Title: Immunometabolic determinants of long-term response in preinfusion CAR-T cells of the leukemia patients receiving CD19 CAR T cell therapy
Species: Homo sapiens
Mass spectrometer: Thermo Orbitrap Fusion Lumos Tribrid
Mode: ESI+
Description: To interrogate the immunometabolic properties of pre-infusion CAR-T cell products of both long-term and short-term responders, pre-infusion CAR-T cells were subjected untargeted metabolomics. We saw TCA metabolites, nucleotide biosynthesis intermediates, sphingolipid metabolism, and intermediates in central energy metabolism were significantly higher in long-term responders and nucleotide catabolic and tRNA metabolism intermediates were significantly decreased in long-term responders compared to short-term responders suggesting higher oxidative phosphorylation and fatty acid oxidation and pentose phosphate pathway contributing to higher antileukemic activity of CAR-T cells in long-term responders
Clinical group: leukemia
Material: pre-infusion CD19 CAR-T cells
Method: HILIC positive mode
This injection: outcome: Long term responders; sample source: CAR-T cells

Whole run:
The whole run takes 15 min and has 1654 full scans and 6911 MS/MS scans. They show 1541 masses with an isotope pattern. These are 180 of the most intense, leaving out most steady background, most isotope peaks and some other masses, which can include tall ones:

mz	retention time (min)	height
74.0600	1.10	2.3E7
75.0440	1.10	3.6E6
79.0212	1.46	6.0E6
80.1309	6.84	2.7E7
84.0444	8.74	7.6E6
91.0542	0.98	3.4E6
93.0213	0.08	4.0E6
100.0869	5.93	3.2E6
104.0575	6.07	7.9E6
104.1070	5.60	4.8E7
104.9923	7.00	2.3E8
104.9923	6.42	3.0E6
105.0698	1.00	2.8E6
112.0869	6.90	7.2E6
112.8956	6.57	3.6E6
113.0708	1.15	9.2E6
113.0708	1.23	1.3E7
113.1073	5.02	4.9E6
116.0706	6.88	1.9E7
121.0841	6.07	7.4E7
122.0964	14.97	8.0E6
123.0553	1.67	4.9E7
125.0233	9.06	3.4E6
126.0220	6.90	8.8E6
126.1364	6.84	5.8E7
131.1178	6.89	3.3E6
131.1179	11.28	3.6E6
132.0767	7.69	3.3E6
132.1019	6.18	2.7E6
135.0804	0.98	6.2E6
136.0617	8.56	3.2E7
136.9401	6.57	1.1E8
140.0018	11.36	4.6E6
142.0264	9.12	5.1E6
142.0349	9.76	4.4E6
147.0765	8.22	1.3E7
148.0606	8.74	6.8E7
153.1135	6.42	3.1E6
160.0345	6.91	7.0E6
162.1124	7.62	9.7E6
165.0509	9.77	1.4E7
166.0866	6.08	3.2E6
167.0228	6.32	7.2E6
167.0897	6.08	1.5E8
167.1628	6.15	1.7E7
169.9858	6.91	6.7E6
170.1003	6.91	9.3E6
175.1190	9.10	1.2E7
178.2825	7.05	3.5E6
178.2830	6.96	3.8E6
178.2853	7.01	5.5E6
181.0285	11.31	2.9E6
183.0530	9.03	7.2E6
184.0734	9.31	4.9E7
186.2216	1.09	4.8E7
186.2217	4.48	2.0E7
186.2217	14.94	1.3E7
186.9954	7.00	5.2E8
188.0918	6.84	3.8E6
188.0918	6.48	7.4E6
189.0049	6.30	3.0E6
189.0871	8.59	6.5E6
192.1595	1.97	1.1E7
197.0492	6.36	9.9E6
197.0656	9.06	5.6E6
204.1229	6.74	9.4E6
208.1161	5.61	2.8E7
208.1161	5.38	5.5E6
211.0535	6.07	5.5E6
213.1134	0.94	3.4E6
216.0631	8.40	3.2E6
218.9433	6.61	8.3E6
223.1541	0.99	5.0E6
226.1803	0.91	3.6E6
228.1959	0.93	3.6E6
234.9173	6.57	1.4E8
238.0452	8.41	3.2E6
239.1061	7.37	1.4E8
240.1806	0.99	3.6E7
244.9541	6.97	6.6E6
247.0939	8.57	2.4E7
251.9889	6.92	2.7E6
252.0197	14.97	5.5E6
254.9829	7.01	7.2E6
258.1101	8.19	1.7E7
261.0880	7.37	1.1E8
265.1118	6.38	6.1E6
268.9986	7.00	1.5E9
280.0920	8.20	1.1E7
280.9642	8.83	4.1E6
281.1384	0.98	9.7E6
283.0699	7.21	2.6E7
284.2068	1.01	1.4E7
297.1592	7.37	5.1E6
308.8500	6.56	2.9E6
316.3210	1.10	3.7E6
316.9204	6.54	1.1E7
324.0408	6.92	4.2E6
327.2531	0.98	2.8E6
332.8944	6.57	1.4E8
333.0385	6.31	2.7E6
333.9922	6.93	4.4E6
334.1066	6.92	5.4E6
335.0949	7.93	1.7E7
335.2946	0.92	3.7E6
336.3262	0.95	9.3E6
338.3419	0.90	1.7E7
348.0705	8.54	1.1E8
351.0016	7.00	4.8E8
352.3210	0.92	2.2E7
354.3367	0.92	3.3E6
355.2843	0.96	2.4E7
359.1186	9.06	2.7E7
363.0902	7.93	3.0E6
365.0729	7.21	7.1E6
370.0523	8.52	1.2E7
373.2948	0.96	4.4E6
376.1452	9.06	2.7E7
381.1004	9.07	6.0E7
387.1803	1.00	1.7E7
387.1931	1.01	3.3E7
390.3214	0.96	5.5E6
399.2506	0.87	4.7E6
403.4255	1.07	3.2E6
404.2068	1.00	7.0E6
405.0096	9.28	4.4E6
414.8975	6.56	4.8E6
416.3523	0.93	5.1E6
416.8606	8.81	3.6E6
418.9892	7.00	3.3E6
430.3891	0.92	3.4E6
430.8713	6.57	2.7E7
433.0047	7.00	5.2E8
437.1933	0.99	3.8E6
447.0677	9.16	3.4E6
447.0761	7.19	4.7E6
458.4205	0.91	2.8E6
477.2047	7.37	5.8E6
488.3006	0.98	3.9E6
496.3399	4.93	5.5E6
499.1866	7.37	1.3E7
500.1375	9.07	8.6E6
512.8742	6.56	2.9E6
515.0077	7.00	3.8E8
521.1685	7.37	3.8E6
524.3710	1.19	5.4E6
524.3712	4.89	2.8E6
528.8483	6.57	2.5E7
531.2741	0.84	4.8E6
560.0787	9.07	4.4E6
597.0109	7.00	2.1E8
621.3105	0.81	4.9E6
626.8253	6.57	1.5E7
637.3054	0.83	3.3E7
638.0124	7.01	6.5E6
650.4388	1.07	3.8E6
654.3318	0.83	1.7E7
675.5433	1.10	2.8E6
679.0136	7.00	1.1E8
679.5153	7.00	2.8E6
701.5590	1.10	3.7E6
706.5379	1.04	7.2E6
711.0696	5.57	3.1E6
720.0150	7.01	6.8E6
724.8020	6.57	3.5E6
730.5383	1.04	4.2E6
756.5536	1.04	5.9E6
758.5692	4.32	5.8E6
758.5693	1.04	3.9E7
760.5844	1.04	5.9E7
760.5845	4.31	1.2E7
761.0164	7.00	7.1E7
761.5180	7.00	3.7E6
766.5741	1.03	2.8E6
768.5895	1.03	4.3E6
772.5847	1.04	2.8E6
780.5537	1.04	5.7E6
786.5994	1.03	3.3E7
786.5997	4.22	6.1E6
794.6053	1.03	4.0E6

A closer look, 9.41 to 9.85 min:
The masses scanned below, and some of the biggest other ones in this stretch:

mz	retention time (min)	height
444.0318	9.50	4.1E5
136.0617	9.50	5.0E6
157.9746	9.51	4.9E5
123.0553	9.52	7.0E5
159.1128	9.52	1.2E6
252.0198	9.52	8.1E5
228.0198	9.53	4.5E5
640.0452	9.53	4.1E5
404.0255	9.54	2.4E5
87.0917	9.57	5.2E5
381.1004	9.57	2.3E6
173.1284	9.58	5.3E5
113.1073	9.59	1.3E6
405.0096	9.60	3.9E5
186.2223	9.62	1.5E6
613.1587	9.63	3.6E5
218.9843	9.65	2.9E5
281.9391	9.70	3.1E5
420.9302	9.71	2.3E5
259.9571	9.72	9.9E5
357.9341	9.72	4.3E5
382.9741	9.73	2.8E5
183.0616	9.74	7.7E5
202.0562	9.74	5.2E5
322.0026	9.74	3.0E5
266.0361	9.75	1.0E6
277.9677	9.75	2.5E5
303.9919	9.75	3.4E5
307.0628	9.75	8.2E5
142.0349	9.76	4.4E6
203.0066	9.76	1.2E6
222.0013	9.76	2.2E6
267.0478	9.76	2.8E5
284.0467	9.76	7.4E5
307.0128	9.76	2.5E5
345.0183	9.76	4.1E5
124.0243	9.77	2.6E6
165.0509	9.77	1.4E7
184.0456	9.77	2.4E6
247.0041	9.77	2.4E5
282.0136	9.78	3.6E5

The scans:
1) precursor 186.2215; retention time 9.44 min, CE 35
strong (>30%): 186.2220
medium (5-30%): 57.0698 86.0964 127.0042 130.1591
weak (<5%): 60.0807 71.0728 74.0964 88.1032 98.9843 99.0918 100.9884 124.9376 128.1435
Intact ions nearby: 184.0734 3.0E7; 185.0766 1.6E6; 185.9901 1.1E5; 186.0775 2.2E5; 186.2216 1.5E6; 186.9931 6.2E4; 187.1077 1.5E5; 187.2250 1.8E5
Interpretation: Composition C12H28N+; not identified further. Confidence 1.00. Class: Organonitrogen compounds.
Fragment ions: 186.2220 precursor | 130.1591 C8H20N+ loss of C4H8 | 128.1435 C8H18N+ loss of C4H10 | 86.0964 C5H12N+ | 74.0964 C4H12N+ | 60.0807 C3H10N+ | 57.0698 C4H9+

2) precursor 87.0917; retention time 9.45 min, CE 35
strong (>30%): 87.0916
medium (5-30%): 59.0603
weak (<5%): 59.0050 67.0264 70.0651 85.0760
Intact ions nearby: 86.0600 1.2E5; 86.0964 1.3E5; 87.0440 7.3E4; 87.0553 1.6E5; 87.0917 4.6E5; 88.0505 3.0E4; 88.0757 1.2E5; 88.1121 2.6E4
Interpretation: Ion C4H11N2+, likely [M+H]+ of C4H10N2; structure open. Confidence 0.73.
Structure candidates for C4H10N2 [M+H]+, most likely first: (3-methylaziridin-2-yl)methanamine, CC1NC1CN (0.07) | N-ethyl-2-iminoethanamine, CCNCC=N (0.05) | 1-ethenyl-1-ethylhydrazine, C=CN(N)CC (0.04) | not listed (0.84)
Fragment ions: 87.0916 precursor | 70.0651 C4H8N+ loss of NH3 | 59.0603 C2H7N2+ loss of C2H4

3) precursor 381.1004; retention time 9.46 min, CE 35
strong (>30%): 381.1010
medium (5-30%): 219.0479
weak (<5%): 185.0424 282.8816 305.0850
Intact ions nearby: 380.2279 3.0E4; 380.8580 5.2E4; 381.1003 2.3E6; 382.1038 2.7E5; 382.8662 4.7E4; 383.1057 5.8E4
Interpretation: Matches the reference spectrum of Lactobionic acid. Formula C12H22O12, ion [M+Na]+, structure O=C(O)C(O)C(O)C(OC1OC(CO)C(O)C(O)C1O)C(O)CO. No standard was run, so an isomer is possible. Compound class: Fatty Acyls.
Fragment ions: 381.1010 precursor | 305.0850 C10H18NaO9+ loss of C2H4O3 | 219.0479 C6H12NaO7+ | 185.0424 C6H10NaO5+

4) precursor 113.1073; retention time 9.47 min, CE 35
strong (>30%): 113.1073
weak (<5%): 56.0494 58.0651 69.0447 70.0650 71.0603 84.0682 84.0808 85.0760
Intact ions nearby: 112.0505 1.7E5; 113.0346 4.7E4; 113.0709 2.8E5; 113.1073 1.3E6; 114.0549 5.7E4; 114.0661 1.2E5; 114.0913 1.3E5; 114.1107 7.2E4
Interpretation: Level 2: 1,4-Diazabicyclo[2.2.2]octane | C6H12N2 | [M+H]+ | C1CN2CCN1CC2. Belongs to Diazinanes.
Fragment ions: 113.1073 precursor | 84.0808 C5H10N+ loss of CH3N | 70.0650 C4H8N+ loss of C2H5N | 58.0651 C3H8N+ loss of C3H5N | 56.0494 C3H6N+ loss of C3H7N

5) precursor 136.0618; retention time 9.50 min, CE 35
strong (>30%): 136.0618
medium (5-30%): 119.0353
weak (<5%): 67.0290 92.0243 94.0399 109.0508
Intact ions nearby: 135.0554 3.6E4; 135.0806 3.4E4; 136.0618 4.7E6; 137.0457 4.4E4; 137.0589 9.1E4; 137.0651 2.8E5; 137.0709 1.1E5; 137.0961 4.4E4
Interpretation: Level 2: Adenine | C5H5N5 | [M+H]+ | n1cnc(N)c2nc[nH]c12. Class: Imidazopyrimidines.
Fragment ions: 136.0618 precursor | 119.0353 C5H3N4+ loss of NH3 | 109.0508 C4H5N4+ loss of HCN | 94.0399 C4H4N3+ loss of CH2N2 | 92.0243 C4H2N3+ loss of CH4N2 | 67.0290 C3H3N2+ loss of C2H3N3

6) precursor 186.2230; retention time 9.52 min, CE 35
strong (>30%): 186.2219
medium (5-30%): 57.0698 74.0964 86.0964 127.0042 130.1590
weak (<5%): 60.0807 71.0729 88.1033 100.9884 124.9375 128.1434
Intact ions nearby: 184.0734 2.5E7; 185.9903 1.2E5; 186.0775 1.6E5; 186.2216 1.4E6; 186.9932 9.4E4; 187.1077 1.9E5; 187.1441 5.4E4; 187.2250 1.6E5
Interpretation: Composition C12H28N+; not identified further. Confidence 0.92. Class: Organonitrogen compounds.
Fragment ions: 186.2219 precursor | 130.1590 C8H20N+ loss of C4H8 | 128.1434 C8H18N+ loss of C4H10 | 86.0964 C5H12N+ | 74.0964 C4H12N+ | 60.0807 C3H10N+ | 57.0698 C4H9+

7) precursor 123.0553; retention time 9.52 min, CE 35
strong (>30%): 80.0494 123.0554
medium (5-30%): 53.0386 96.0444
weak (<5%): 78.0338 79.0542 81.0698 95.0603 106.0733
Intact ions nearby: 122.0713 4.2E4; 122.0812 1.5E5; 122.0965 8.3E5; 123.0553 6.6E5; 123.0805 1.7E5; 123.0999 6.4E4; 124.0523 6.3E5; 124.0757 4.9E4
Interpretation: Nicotinamide, C6H6N2O, [M+H]+, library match (level 2). SMILES NC(=O)c1cccnc1 Alternative with the same formula: Isonicotinamide (NC(=O)c1ccncc1). Compound class: Pyridines and derivatives.
Fragment ions: 123.0554 precursor | 96.0444 C5H6NO+ loss of HCN | 80.0494 C5H6N+ loss of HNCO | 78.0338 C5H4N+ loss of CH3NO | 53.0386 C4H5+ loss of C2H2N2O

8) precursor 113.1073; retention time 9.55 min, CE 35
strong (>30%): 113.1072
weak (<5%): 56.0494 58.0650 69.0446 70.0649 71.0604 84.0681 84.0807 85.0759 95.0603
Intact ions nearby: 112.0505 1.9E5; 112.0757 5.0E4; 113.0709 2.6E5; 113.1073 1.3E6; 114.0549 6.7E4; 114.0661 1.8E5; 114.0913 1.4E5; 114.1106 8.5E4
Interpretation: Level 3: C6H12N2 | [M+H]+ | 1,4-Diazabicyclo[2.2.2]octane or isomer | C1CN2CCN1CC2. Class: Diazinanes.
Fragment ions: 113.1072 precursor | 84.0807 C5H10N+ loss of CH3N | 70.0649 C4H8N+ loss of C2H5N | 58.0650 C3H8N+ loss of C3H5N | 56.0494 C3H6N+ loss of C3H7N

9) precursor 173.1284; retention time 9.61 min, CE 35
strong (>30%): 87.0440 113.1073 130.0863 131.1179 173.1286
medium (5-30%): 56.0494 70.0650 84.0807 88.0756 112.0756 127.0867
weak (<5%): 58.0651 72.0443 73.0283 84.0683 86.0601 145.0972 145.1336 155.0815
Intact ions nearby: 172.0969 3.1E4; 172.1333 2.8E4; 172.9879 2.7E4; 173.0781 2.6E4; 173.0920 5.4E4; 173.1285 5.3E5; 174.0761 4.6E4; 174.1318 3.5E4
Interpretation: Tentatively 1-[4-(2-hydroxyethyl)piperazin-1-yl]ethanone, CC(=O)N1CCN(CCO)CC1 or a related isomer (C8H16N2O2, [M+H]+). Confidence 0.51.
Structure candidates for C8H16N2O2 [M+H]+, most likely first: 1-[4-(2-hydroxyethyl)piperazin-1-yl]ethanone, CC(=O)N1CCN(CCO)CC1 (0.40) | 2-piperazin-1-ylethyl acetate, CC(=O)OCCN1CCNCC1 (0.11) | not listed (0.49)
Fragment ions: 173.1286 precursor | 145.1336 C7H17N2O+ loss of CO | 145.0972 C6H13N2O2+ loss of C2H4 | 131.1179 C6H15N2O+ loss of C2H2O | 130.0863 C6H12NO2+ loss of C2H5N | 127.0867 C6H11N2O+ loss of C2H6O | 113.1073 C6H13N2+ loss of C2H4O2 | 112.0756 C6H10NO+ loss of C2H7NO | 88.0756 C4H10NO+ loss of C4H7NO | 87.0440 C4H7O2+ loss of C4H10N2 | 86.0601 C4H8NO+ loss of C4H9NO | 84.0807 C5H10N+ loss of C3H7NO2 | 73.0283 C3H5O2+ | 72.0443 C3H6NO+ | 70.0650 C4H8N+ | 58.0651 C3H8N+ | 56.0494 C3H6N+

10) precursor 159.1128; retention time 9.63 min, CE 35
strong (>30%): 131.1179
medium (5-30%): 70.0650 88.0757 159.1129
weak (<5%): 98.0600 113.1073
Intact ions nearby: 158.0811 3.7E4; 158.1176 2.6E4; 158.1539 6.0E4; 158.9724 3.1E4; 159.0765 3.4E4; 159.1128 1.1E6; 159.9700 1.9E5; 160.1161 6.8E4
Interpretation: [M+H]+ of C7H14N2O2, probably 4-(2-hydroxyethyl)piperazine-1-carbaldehyde, O=CN1CCN(CCO)CC1. Confidence 0.74. Class: Diazinanes.
Structure candidates for C7H14N2O2 [M+H]+, most likely first: 4-(2-hydroxyethyl)piperazine-1-carbaldehyde, O=CN1CCN(CCO)CC1 (0.74) | 1-(2-hydroxyethyl)-3-methylpiperazin-2-one, CC1NCCN(CCO)C1=O (0.03) | not listed (0.23)
Fragment ions: 159.1129 precursor | 131.1179 C6H15N2O+ loss of CO | 113.1073 C6H13N2+ loss of CH2O2 | 98.0600 C5H8NO+ loss of C2H7NO | 88.0757 C4H10NO+ loss of C3H5NO | 70.0650 C4H8N+ loss of C3H7NO2

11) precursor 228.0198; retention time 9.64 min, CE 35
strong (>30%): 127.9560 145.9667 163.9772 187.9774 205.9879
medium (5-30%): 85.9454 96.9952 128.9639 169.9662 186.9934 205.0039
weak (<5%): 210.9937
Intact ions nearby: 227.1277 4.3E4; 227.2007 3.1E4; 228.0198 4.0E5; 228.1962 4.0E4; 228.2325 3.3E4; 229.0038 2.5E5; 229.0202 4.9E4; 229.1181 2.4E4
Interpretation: Likely inorganic or metal-containing ion. Confidence 0.80.

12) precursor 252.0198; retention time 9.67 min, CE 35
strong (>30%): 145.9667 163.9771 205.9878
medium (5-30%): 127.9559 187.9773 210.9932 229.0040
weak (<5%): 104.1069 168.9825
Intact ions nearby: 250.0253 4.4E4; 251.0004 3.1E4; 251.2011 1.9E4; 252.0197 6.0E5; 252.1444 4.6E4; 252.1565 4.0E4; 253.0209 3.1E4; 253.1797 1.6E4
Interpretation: Likely inorganic or metal-containing ion. Confidence 0.80.

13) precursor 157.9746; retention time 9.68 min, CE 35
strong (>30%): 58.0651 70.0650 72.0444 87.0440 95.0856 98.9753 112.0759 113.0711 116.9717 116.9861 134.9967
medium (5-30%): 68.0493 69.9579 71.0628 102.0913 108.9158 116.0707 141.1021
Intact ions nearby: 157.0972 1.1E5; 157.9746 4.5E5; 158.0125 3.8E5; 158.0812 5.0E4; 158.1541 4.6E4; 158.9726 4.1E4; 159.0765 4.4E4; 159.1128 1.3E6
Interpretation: No confident match or formula. The spectrum may be mixed.

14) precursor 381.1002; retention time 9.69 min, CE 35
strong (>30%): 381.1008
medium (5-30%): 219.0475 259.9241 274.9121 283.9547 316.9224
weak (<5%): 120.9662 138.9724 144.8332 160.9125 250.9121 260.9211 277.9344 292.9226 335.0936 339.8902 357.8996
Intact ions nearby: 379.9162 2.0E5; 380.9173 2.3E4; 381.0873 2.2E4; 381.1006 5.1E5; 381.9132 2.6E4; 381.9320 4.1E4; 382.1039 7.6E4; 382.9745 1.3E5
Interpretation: [M+Na]+ of C12H22O12: Lactobionic acid, O=C(O)C(O)C(O)C(OC1OC(CO)C(O)C(O)C1O)C(O)CO, or an isomer much like it.

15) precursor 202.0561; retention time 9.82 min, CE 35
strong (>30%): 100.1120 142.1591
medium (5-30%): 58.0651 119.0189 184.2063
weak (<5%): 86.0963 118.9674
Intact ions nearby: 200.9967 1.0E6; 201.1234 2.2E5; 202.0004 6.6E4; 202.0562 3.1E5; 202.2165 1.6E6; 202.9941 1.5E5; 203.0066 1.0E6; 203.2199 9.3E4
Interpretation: No annotation. The spectrum may be mixed.

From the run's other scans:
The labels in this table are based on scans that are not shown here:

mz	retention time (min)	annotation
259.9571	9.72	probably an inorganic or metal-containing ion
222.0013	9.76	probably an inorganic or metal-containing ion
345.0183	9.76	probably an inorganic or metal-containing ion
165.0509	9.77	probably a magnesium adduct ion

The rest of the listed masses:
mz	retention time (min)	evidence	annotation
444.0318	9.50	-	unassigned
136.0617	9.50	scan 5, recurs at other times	putatively Adenine, C5H5N5 [M+H]+ (perhaps background, or a peak's tail)
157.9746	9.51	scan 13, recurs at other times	unassigned (perhaps background, or a peak's tail)
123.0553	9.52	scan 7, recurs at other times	putatively Nicotinamide or an isomer, C6H6N2O [M+H]+ (perhaps background, or a peak's tail)
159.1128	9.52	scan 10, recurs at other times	likely 4-(2-hydroxyethyl)piperazine-1-carbaldehyde, C7H14N2O2 [M+H]+, usually a lab contaminant (perhaps background, or a peak's tail)
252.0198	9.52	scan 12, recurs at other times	probably an inorganic or metal-containing ion (perhaps background, or a peak's tail)
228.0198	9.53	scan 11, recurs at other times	probably an inorganic or metal-containing ion (perhaps background, or a peak's tail)
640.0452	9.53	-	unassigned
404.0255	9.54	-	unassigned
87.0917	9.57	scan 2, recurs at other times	probably C4H10N2 [M+H]+ (perhaps background, or a peak's tail)
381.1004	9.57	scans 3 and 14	putatively Lactobionic acid or an isomer, C12H22O12 [M+Na]+
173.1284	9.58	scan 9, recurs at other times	tentatively 1-[4-(2-hydroxyethyl)piperazin-1-yl]ethanone or an isomer, C8H16N2O2 [M+H]+ (perhaps background, or a peak's tail)
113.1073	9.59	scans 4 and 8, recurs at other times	putatively 1,4-Diazabicyclo[2.2.2]octane, C6H12N2 [M+H]+, usually a lab contaminant (perhaps background, or a peak's tail)
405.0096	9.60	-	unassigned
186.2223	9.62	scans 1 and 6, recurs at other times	C12H28N+ (perhaps background, or a peak's tail)
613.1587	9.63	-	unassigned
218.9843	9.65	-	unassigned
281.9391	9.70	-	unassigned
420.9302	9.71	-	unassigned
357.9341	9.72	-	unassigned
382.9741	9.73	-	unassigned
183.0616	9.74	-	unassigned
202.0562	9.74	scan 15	unassigned
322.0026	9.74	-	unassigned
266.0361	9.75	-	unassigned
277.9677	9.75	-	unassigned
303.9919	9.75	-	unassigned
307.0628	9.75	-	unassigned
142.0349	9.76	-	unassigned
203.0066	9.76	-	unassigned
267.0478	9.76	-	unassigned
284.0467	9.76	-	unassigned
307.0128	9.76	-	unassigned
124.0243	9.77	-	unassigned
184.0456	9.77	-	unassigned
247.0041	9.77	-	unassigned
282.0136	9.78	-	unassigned